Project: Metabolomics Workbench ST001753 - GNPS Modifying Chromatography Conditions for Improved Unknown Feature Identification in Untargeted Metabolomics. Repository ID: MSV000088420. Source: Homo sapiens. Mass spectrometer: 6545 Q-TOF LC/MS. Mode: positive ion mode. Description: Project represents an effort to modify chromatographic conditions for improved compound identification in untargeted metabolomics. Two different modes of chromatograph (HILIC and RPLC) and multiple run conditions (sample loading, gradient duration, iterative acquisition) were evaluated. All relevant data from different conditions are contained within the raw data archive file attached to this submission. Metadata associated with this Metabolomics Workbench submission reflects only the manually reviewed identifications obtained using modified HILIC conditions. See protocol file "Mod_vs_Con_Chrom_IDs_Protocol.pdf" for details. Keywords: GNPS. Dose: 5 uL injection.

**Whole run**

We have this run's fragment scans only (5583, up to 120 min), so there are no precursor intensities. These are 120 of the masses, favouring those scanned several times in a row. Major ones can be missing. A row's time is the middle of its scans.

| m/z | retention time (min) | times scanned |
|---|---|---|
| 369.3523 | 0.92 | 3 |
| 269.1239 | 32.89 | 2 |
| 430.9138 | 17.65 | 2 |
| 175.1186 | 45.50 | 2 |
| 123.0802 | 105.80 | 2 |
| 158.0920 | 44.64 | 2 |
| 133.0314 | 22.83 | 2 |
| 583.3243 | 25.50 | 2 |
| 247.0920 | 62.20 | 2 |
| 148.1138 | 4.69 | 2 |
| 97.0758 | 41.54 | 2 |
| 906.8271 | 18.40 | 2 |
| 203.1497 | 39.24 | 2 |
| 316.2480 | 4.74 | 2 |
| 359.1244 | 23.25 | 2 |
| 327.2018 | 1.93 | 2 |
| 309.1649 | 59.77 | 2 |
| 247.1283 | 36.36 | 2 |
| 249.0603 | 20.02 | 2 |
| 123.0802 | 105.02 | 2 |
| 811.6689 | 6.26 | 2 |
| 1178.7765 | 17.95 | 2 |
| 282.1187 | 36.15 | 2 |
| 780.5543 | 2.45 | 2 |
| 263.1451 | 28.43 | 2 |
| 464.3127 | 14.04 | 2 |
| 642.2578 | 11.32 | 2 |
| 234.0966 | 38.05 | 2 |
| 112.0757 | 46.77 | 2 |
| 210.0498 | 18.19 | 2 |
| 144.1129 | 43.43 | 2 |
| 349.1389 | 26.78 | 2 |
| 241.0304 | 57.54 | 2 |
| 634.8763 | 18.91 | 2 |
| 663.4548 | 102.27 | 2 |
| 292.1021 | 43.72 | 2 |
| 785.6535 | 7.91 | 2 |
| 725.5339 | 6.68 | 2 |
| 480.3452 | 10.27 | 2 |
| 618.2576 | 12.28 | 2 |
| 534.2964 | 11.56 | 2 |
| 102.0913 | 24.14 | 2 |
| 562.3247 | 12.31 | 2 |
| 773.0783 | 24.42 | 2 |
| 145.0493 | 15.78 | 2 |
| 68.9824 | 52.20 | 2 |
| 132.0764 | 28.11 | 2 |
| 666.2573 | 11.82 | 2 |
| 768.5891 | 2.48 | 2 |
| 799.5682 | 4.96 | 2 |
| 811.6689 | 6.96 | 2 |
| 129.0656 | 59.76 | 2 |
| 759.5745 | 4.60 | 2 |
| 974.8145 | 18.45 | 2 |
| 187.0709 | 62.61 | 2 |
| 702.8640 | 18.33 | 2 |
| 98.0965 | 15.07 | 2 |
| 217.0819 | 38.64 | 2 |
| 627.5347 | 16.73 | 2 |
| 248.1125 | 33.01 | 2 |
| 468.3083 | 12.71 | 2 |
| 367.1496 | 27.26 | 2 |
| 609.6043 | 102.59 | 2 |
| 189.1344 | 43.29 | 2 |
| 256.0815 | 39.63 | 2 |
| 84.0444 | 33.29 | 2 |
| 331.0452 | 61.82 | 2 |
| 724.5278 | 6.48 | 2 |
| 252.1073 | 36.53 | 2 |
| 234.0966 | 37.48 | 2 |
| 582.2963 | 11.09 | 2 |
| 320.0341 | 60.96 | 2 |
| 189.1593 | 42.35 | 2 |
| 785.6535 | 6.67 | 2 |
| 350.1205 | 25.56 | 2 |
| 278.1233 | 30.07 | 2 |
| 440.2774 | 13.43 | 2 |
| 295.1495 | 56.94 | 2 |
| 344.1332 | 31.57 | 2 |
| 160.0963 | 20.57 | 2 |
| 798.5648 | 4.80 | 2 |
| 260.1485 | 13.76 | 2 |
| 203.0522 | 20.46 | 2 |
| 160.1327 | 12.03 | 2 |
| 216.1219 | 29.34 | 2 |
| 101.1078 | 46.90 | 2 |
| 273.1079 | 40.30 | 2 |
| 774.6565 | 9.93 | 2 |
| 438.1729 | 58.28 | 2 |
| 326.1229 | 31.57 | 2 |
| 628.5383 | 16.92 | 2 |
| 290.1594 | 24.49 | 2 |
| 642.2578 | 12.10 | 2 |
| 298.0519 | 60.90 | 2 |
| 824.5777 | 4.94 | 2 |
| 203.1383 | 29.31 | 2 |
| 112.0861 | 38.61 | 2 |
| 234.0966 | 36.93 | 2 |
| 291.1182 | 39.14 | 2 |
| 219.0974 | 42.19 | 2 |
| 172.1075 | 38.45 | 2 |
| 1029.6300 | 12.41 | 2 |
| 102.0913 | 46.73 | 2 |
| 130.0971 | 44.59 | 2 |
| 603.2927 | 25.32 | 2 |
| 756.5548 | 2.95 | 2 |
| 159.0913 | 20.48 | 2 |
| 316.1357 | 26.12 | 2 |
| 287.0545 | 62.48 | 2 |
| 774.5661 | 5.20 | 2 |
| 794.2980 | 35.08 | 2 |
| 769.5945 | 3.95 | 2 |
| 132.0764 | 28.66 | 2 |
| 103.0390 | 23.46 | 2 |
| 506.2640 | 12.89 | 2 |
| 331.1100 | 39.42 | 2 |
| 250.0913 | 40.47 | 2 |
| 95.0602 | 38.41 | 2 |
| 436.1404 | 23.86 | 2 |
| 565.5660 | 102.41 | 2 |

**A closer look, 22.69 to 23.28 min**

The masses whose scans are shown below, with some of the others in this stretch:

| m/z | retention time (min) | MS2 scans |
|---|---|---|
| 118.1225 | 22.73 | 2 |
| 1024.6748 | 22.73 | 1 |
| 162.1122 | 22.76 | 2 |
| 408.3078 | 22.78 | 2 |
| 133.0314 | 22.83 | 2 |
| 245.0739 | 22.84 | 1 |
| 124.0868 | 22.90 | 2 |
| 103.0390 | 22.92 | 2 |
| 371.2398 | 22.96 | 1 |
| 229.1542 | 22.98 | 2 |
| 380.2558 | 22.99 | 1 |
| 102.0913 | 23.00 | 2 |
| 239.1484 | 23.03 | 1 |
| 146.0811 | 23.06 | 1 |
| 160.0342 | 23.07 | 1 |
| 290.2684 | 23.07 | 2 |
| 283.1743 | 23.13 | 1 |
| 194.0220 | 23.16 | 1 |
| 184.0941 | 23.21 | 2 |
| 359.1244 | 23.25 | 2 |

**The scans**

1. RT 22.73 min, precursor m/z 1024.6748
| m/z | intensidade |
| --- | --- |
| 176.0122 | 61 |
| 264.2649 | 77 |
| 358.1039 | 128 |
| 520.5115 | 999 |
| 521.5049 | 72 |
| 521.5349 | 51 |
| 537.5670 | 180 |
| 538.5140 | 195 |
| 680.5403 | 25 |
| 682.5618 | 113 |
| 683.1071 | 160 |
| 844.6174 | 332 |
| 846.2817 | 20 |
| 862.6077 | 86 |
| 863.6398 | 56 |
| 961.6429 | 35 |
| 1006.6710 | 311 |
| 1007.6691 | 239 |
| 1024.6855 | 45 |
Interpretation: Composition C52H98NO18+; not identified further. Much of the strong signal is not assigned to this ion.

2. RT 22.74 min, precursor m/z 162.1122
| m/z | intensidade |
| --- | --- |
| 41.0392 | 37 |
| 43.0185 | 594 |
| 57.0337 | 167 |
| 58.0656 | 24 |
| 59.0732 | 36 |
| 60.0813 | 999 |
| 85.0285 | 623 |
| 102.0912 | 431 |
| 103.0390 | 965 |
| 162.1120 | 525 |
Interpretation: Composition C7H16NO3+; not identified further. Confidence 1.00. Class: Organonitrogen compounds.
Peaks:
162.1120 C7H16NO3+ (precursor)
103.0390 C4H7O3+ (C3H9N lost)
102.0912 C5H12NO+ (C2H4O2 lost)
85.0285 C4H5O2+
60.0813 C3H10N+
57.0337 C3H5O+
43.0185 C2H3O+

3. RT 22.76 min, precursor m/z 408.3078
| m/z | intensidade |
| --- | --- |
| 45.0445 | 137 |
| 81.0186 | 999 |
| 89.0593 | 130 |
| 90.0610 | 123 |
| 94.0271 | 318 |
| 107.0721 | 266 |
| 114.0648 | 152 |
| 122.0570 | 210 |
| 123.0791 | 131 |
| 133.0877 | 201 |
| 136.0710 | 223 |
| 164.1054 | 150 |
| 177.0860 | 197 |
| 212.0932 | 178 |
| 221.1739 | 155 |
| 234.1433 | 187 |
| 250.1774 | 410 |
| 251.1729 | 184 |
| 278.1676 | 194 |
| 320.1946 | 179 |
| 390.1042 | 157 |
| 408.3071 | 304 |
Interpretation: By mass alone: 89.0593 C4H9O2+.

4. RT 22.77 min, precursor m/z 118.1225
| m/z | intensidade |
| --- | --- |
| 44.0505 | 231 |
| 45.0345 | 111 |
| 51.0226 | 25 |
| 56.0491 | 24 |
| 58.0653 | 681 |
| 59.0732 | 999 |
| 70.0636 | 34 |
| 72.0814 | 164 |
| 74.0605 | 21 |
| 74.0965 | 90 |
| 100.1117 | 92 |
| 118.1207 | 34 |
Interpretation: Likely N,N-Diethylethanolamine, CCN(CC)CCO (C6H15NO, [M+H]+). Confidence 0.80. Class: Organonitrogen compounds.
Structure candidates for C6H15NO [M+H]+, most likely first:
N,N-Diethylethanolamine, CCN(CC)CCO, p=0.80
something else, p=0.20
Peaks:
100.1117 C6H14N+ (H2O lost)
74.0965 C4H12N+ (C2H4O lost)
72.0814 C4H10N+ (C2H6O lost)
58.0653 C3H8N+ (C3H8O lost)

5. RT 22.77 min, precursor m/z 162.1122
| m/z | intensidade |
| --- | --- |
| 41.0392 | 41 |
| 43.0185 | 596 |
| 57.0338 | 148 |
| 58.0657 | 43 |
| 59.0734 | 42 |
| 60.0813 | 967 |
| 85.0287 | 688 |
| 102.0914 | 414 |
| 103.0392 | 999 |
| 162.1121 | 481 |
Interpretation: Composition C7H16NO3+; not identified further. Confidence 1.00. Class: Organonitrogen compounds.
Peaks:
162.1121 C7H16NO3+ (precursor)
103.0392 C4H7O3+ (C3H9N lost)
102.0914 C5H12NO+ (C2H4O2 lost)
85.0287 C4H5O2+
60.0813 C3H10N+
58.0657 C3H8N+
57.0338 C3H5O+
43.0185 C2H3O+
41.0392 C3H5+

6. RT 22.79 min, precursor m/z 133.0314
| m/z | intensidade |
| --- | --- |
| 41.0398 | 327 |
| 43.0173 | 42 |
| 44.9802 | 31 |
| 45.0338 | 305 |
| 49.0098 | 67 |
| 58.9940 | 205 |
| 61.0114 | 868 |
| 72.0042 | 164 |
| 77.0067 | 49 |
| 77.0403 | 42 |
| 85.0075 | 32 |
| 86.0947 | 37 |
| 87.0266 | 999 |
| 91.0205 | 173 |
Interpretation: Best ion formula, uncertain: C5H9O2S+. Confidence 0.82.
Structure candidates for C5H8O2S [M+H]+, most likely first:
2,4-dimethyl-1,3-oxathiolan-5-one, CC1OC(=O)C(C)S1, p=0.12
THTC, O=C(O)C1CCCS1, p=0.04
something else, p=0.84
Peaks:
91.0205 C3H7OS+ (C2H2O lost)
87.0266 C4H7S+ (CH2O2 lost)
61.0114 C2H5S+ (C3H4O2 lost)
58.9940 C2H3S+ (C3H6O2 lost)
49.0098 CH5S+ (C4H4O2 lost)
45.0338 C2H5O+ (C3H4OS lost)
43.0173 C2H3O+ (C3H6OS lost)

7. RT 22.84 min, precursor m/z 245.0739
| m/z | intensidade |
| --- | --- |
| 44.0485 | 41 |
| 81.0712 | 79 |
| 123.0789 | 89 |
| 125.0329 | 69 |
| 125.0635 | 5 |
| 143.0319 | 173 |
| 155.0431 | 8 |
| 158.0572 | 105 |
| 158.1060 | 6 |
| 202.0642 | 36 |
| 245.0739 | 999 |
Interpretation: [M+Na]+ of C7H14N2O6; best candidate, uncertain: Antibiotic SF 1933, NC(=O)NC(C=O)C(O)C(O)C(O)CO. Confidence 0.57.
Structure candidates for C7H14N2O6 [M+Na]+, most likely first:
Antibiotic SF 1933, NC(=O)NC(C=O)C(O)C(O)C(O)CO, p=0.57
something else, p=0.43
Peaks:
245.0739 C7H14N2NaO6+ (precursor)
155.0431 C4H8N2NaO3+ (C3H6O3 lost)
143.0319 C4H8NaO4+
125.0329 C3H6N2NaO2+
44.0485 C2H6N+

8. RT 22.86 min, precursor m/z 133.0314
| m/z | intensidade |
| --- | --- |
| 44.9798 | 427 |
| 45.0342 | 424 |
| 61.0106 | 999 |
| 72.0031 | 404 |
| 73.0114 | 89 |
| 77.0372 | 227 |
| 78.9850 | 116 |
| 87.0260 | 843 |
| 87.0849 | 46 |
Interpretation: Best ion formula, uncertain: C5H9O2S+. Confidence 0.82.
Structure candidates for C5H8O2S [M+H]+, most likely first:
2,4-dimethyl-1,3-oxathiolan-5-one, CC1OC(=O)C(C)S1, p=0.13
THTC, O=C(O)C1CCCS1, p=0.04
something else, p=0.83
Peaks:
87.0260 C4H7S+ (CH2O2 lost)
78.9850 CH3O2S+ (C4H6 lost)
73.0114 C3H5S+ (C2H4O2 lost)
61.0106 C2H5S+ (C3H4O2 lost)
45.0342 C2H5O+ (C3H4OS lost)
44.9798 CHS+ (C4H8O2 lost)

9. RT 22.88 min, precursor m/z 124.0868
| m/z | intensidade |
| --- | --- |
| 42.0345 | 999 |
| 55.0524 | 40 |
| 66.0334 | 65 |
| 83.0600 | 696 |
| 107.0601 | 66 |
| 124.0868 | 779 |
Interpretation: Composition C6H10N3+; not identified further. Confidence 0.98.
Peaks:
124.0868 C6H10N3+ (precursor)
107.0601 C6H7N2+ (NH3 lost)
83.0600 C4H7N2+ (C2H3N lost)
66.0334 C4H4N+ (C2H6N2 lost)
42.0345 C2H4N+ (C4H6N2 lost)

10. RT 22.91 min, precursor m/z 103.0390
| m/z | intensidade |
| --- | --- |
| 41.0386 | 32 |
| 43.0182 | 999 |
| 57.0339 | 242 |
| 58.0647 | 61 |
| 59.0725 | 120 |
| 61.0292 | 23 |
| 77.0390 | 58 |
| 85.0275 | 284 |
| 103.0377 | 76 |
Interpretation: Composition C4H7O3+; not identified further. Confidence 1.00.
Peaks:
103.0377 C4H7O3+ (precursor)
85.0275 C4H5O2+ (H2O lost)
57.0339 C3H5O+ (CH2O2 lost)
43.0182 C2H3O+ (C2H4O2 lost)

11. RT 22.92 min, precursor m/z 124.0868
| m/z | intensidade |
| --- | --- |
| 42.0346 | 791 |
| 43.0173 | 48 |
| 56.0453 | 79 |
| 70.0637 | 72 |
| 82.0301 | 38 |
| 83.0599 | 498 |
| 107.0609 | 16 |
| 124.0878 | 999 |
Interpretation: Composition C6H10N3+; not identified further. Confidence 1.00.
Peaks:
124.0878 C6H10N3+ (precursor)
83.0599 C4H7N2+ (C2H3N lost)
42.0346 C2H4N+ (C4H6N2 lost)

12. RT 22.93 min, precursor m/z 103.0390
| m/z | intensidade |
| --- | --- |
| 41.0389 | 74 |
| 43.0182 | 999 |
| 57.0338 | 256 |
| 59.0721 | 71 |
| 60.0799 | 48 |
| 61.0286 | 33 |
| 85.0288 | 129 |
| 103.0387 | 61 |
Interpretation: Composition C4H7O3+; not identified further. Confidence 1.00.
Peaks:
103.0387 C4H7O3+ (precursor)
85.0288 C4H5O2+ (H2O lost)
57.0338 C3H5O+ (CH2O2 lost)
43.0182 C2H3O+ (C2H4O2 lost)
41.0389 C3H5+ (CH2O3 lost)

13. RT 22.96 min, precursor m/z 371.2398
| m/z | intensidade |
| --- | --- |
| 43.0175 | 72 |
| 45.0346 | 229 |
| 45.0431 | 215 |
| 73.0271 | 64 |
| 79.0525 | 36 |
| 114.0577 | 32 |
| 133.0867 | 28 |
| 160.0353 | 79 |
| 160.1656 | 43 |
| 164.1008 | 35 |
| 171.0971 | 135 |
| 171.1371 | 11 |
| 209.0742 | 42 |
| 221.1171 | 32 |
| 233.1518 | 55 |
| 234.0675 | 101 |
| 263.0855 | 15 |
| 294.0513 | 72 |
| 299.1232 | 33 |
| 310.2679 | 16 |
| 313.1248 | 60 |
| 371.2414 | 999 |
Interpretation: By mass alone: 133.0867 C6H13O3+, 43.0175 C2H3O+.

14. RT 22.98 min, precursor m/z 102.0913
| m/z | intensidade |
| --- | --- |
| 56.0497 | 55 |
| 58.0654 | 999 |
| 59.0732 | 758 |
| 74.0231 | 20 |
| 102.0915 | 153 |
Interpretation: Composition C5H12NO+; not identified further. Confidence 0.97. Class: Organonitrogen compounds.
Peaks:
102.0915 C5H12NO+ (precursor)
58.0654 C3H8N+ (C2H4O lost)
56.0497 C3H6N+ (C2H6O lost)

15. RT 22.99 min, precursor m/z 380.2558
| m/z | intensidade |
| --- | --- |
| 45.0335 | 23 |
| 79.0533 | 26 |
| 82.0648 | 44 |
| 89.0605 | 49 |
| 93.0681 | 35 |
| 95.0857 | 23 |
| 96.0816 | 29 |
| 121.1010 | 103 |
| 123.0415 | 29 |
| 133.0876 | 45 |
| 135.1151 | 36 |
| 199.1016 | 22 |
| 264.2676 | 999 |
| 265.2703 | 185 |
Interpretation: Composition C18H39NO5P+; not identified further.

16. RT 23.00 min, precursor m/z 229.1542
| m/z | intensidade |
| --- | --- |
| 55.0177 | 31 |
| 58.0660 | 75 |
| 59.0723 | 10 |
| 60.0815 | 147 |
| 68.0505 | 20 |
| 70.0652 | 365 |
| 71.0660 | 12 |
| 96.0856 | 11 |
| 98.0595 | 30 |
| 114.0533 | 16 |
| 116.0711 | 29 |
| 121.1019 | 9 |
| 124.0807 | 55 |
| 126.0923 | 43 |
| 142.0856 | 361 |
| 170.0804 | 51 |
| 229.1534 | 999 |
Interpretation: [M]+ of C11H21N2O3; best candidate, uncertain: Tmap, CC(C(=O)N1CCCC1C(=O)[O-])[N+](C)(C)C. Confidence 0.69. Class: Carboxylic acids and derivatives.
Structure candidates for C11H20N2O3 [M]+, most likely first:
Tmap, CC(C(=O)N1CCCC1C(=O)[O-])[N+](C)(C)C, p=0.69
something else, p=0.31
Peaks:
229.1534 C11H21N2O3+ (precursor)
170.0804 C8H12NO3+ (C3H9N lost)
142.0856 C7H12NO2+ (C4H9NO lost)
116.0711 C5H10NO2+
98.0595 C5H8NO+
70.0652 C4H8N+
60.0815 C3H10N+
58.0660 C3H8N+
55.0177 C3H3O+

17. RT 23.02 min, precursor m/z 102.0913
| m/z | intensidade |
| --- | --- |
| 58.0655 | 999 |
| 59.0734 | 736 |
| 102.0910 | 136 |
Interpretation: Composition C5H12NO+; not identified further. Confidence 0.97. Class: Organonitrogen compounds.
Peaks:
102.0910 C5H12NO+ (precursor)
58.0655 C3H8N+ (C2H4O lost)

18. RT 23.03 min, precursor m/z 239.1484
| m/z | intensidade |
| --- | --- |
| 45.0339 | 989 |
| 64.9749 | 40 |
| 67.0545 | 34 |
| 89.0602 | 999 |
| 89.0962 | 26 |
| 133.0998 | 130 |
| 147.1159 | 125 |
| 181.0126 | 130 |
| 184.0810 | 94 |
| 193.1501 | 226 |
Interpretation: [M+H]+ of C10H22O6; best candidate, uncertain: pentaethylene glycol, OCCOCCOCCOCCOCCO. Confidence 0.61. Class: Organooxygen compounds. A better scan would help confirm this.
Structure candidates for C10H22O6 [M+H]+, most likely first:
pentaethylene glycol, OCCOCCOCCOCCOCCO, p=0.61
something else, p=0.39
Peaks:
89.0602 C4H9O2+
45.0339 C2H5O+

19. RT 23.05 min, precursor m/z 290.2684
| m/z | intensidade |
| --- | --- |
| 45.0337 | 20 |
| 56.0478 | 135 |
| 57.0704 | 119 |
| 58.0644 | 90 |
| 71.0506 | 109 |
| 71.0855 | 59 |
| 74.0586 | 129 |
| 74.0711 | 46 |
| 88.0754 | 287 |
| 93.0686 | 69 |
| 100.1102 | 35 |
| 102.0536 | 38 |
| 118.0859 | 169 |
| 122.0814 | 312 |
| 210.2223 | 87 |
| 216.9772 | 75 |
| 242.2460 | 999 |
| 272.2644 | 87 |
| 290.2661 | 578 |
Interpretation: By mass alone: 122.0814 C4H12NO3+, 118.0859 C5H12NO2+, 88.0754 C4H10NO+, 71.0855 C5H11+, 58.0644 C3H8N+, 57.0704 C4H9+.

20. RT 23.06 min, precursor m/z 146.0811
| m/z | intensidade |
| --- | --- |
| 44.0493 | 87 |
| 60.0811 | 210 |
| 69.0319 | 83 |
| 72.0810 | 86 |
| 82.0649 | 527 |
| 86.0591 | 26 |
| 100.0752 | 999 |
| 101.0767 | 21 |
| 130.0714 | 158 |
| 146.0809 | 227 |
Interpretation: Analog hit: threonine | CC(O)C(N)C(=O)O | [M+H]+ | delta +26.0157 | +C2H2. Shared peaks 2, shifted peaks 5. Likely C6H11NO3, observed as [M+H]+. Most simply C2H2 more (two carbons and a double bond), position undetermined. The scaffold is a hypothesis.
Peaks:
146.0809 C6H12NO3+ (precursor)
100.0752 C5H10NO+ (CH2O2 lost)
86.0591 C4H8NO+ (C2H4O2 lost)
82.0649 C5H8N+ (CH2O2 + H2O lost)
72.0810 C4H10N+ (C2H2O3 lost)
44.0493 C2H6N+

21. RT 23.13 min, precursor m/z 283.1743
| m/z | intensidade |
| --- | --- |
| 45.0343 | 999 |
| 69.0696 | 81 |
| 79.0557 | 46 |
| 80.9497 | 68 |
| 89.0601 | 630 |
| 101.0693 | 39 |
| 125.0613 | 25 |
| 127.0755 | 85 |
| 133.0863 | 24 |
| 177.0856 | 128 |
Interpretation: [M+H]+ of C12H26O7; best candidate, uncertain: Hexaethylene glycol, OCCOCCOCCOCCOCCOCCO. Confidence 0.68. Class: Organooxygen compounds.
Structure candidates for C12H26O7 [M+H]+, most likely first:
Hexaethylene glycol, OCCOCCOCCOCCOCCOCCO, p=0.68
something else, p=0.32
Peaks:
127.0755 C7H11O2+
89.0601 C4H9O2+
69.0696 C5H9+
45.0343 C2H5O+

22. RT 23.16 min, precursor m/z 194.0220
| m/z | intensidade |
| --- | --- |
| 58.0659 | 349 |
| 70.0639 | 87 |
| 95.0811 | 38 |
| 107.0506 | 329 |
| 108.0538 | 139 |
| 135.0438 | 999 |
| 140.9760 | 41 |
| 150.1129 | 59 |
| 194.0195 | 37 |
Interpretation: By mass alone: 58.0659 C3H8N+.

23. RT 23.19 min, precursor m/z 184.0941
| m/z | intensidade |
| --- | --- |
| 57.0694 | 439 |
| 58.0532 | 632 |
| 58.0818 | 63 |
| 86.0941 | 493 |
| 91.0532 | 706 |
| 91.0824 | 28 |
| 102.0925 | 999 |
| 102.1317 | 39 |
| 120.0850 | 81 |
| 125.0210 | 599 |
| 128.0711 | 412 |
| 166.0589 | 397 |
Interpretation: Composition C7H15NNaO3+; not identified further. A better scan would help confirm this. Confidence 0.97.
Peaks:
128.0711 C6H10NO2+
125.0210 C4H6NaO3+ (C3H9N lost)
91.0532 C7H7+
57.0694 C4H9+

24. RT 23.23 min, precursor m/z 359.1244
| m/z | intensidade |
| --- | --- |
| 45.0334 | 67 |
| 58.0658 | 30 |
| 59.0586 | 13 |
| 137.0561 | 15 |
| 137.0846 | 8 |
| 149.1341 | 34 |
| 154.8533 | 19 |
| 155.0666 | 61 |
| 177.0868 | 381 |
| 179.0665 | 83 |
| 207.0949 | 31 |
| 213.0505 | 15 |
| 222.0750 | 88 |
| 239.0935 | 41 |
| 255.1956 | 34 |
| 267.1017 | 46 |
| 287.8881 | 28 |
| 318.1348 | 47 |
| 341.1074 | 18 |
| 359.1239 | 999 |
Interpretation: Candidate ion formulas, none certain: C18H19N2O6+ 0.27. By mass alone: 58.0658 C3H8N+, 45.0334 C2H5O+.

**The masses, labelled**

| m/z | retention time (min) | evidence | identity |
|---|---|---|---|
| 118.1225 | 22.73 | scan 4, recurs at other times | likely N,N-Diethylethanolamine, C6H15NO [M+H]+, usually a lab contaminant (perhaps background, or a peak's tail) |
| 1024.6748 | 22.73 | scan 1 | probably C52H98NO18+ (the spectrum may be mixed) |
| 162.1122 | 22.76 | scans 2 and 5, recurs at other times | C7H16NO3+ (perhaps background, or a peak's tail) |
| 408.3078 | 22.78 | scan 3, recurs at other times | not assigned (perhaps background, or a peak's tail) |
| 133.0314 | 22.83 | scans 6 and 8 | tentatively C5H9O2S+ |
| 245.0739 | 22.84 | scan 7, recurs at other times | tentatively Antibiotic SF 1933, C7H14N2O6 [M+Na]+ (perhaps background, or a peak's tail) |
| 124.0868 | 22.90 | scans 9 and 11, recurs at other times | C6H10N3+ (perhaps background, or a peak's tail) |
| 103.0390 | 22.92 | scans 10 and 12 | C4H7O3+ |
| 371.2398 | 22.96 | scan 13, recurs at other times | not assigned (perhaps background, or a peak's tail) |
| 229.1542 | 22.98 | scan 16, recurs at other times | tentatively Tmap, C11H21N2O3 [M]+ (perhaps background, or a peak's tail) |
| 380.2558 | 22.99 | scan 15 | probably C18H39NO5P+ |
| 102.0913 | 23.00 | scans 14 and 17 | C5H12NO+ |
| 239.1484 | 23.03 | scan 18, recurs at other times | tentatively pentaethylene glycol, C10H22O6 [M+H]+, usually a lab contaminant (perhaps background, or a peak's tail) |
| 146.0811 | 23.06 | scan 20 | probably C6H11NO3 [M+H]+ |
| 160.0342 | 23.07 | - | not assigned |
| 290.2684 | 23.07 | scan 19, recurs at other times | not assigned (perhaps background, or a peak's tail) |
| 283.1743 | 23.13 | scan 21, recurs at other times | tentatively Hexaethylene glycol, C12H26O7 [M+H]+, usually a lab contaminant (perhaps background, or a peak's tail) |
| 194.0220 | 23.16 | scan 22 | not assigned |
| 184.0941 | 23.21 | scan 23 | probably C7H15NNaO3+ |
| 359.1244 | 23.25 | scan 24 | not assigned |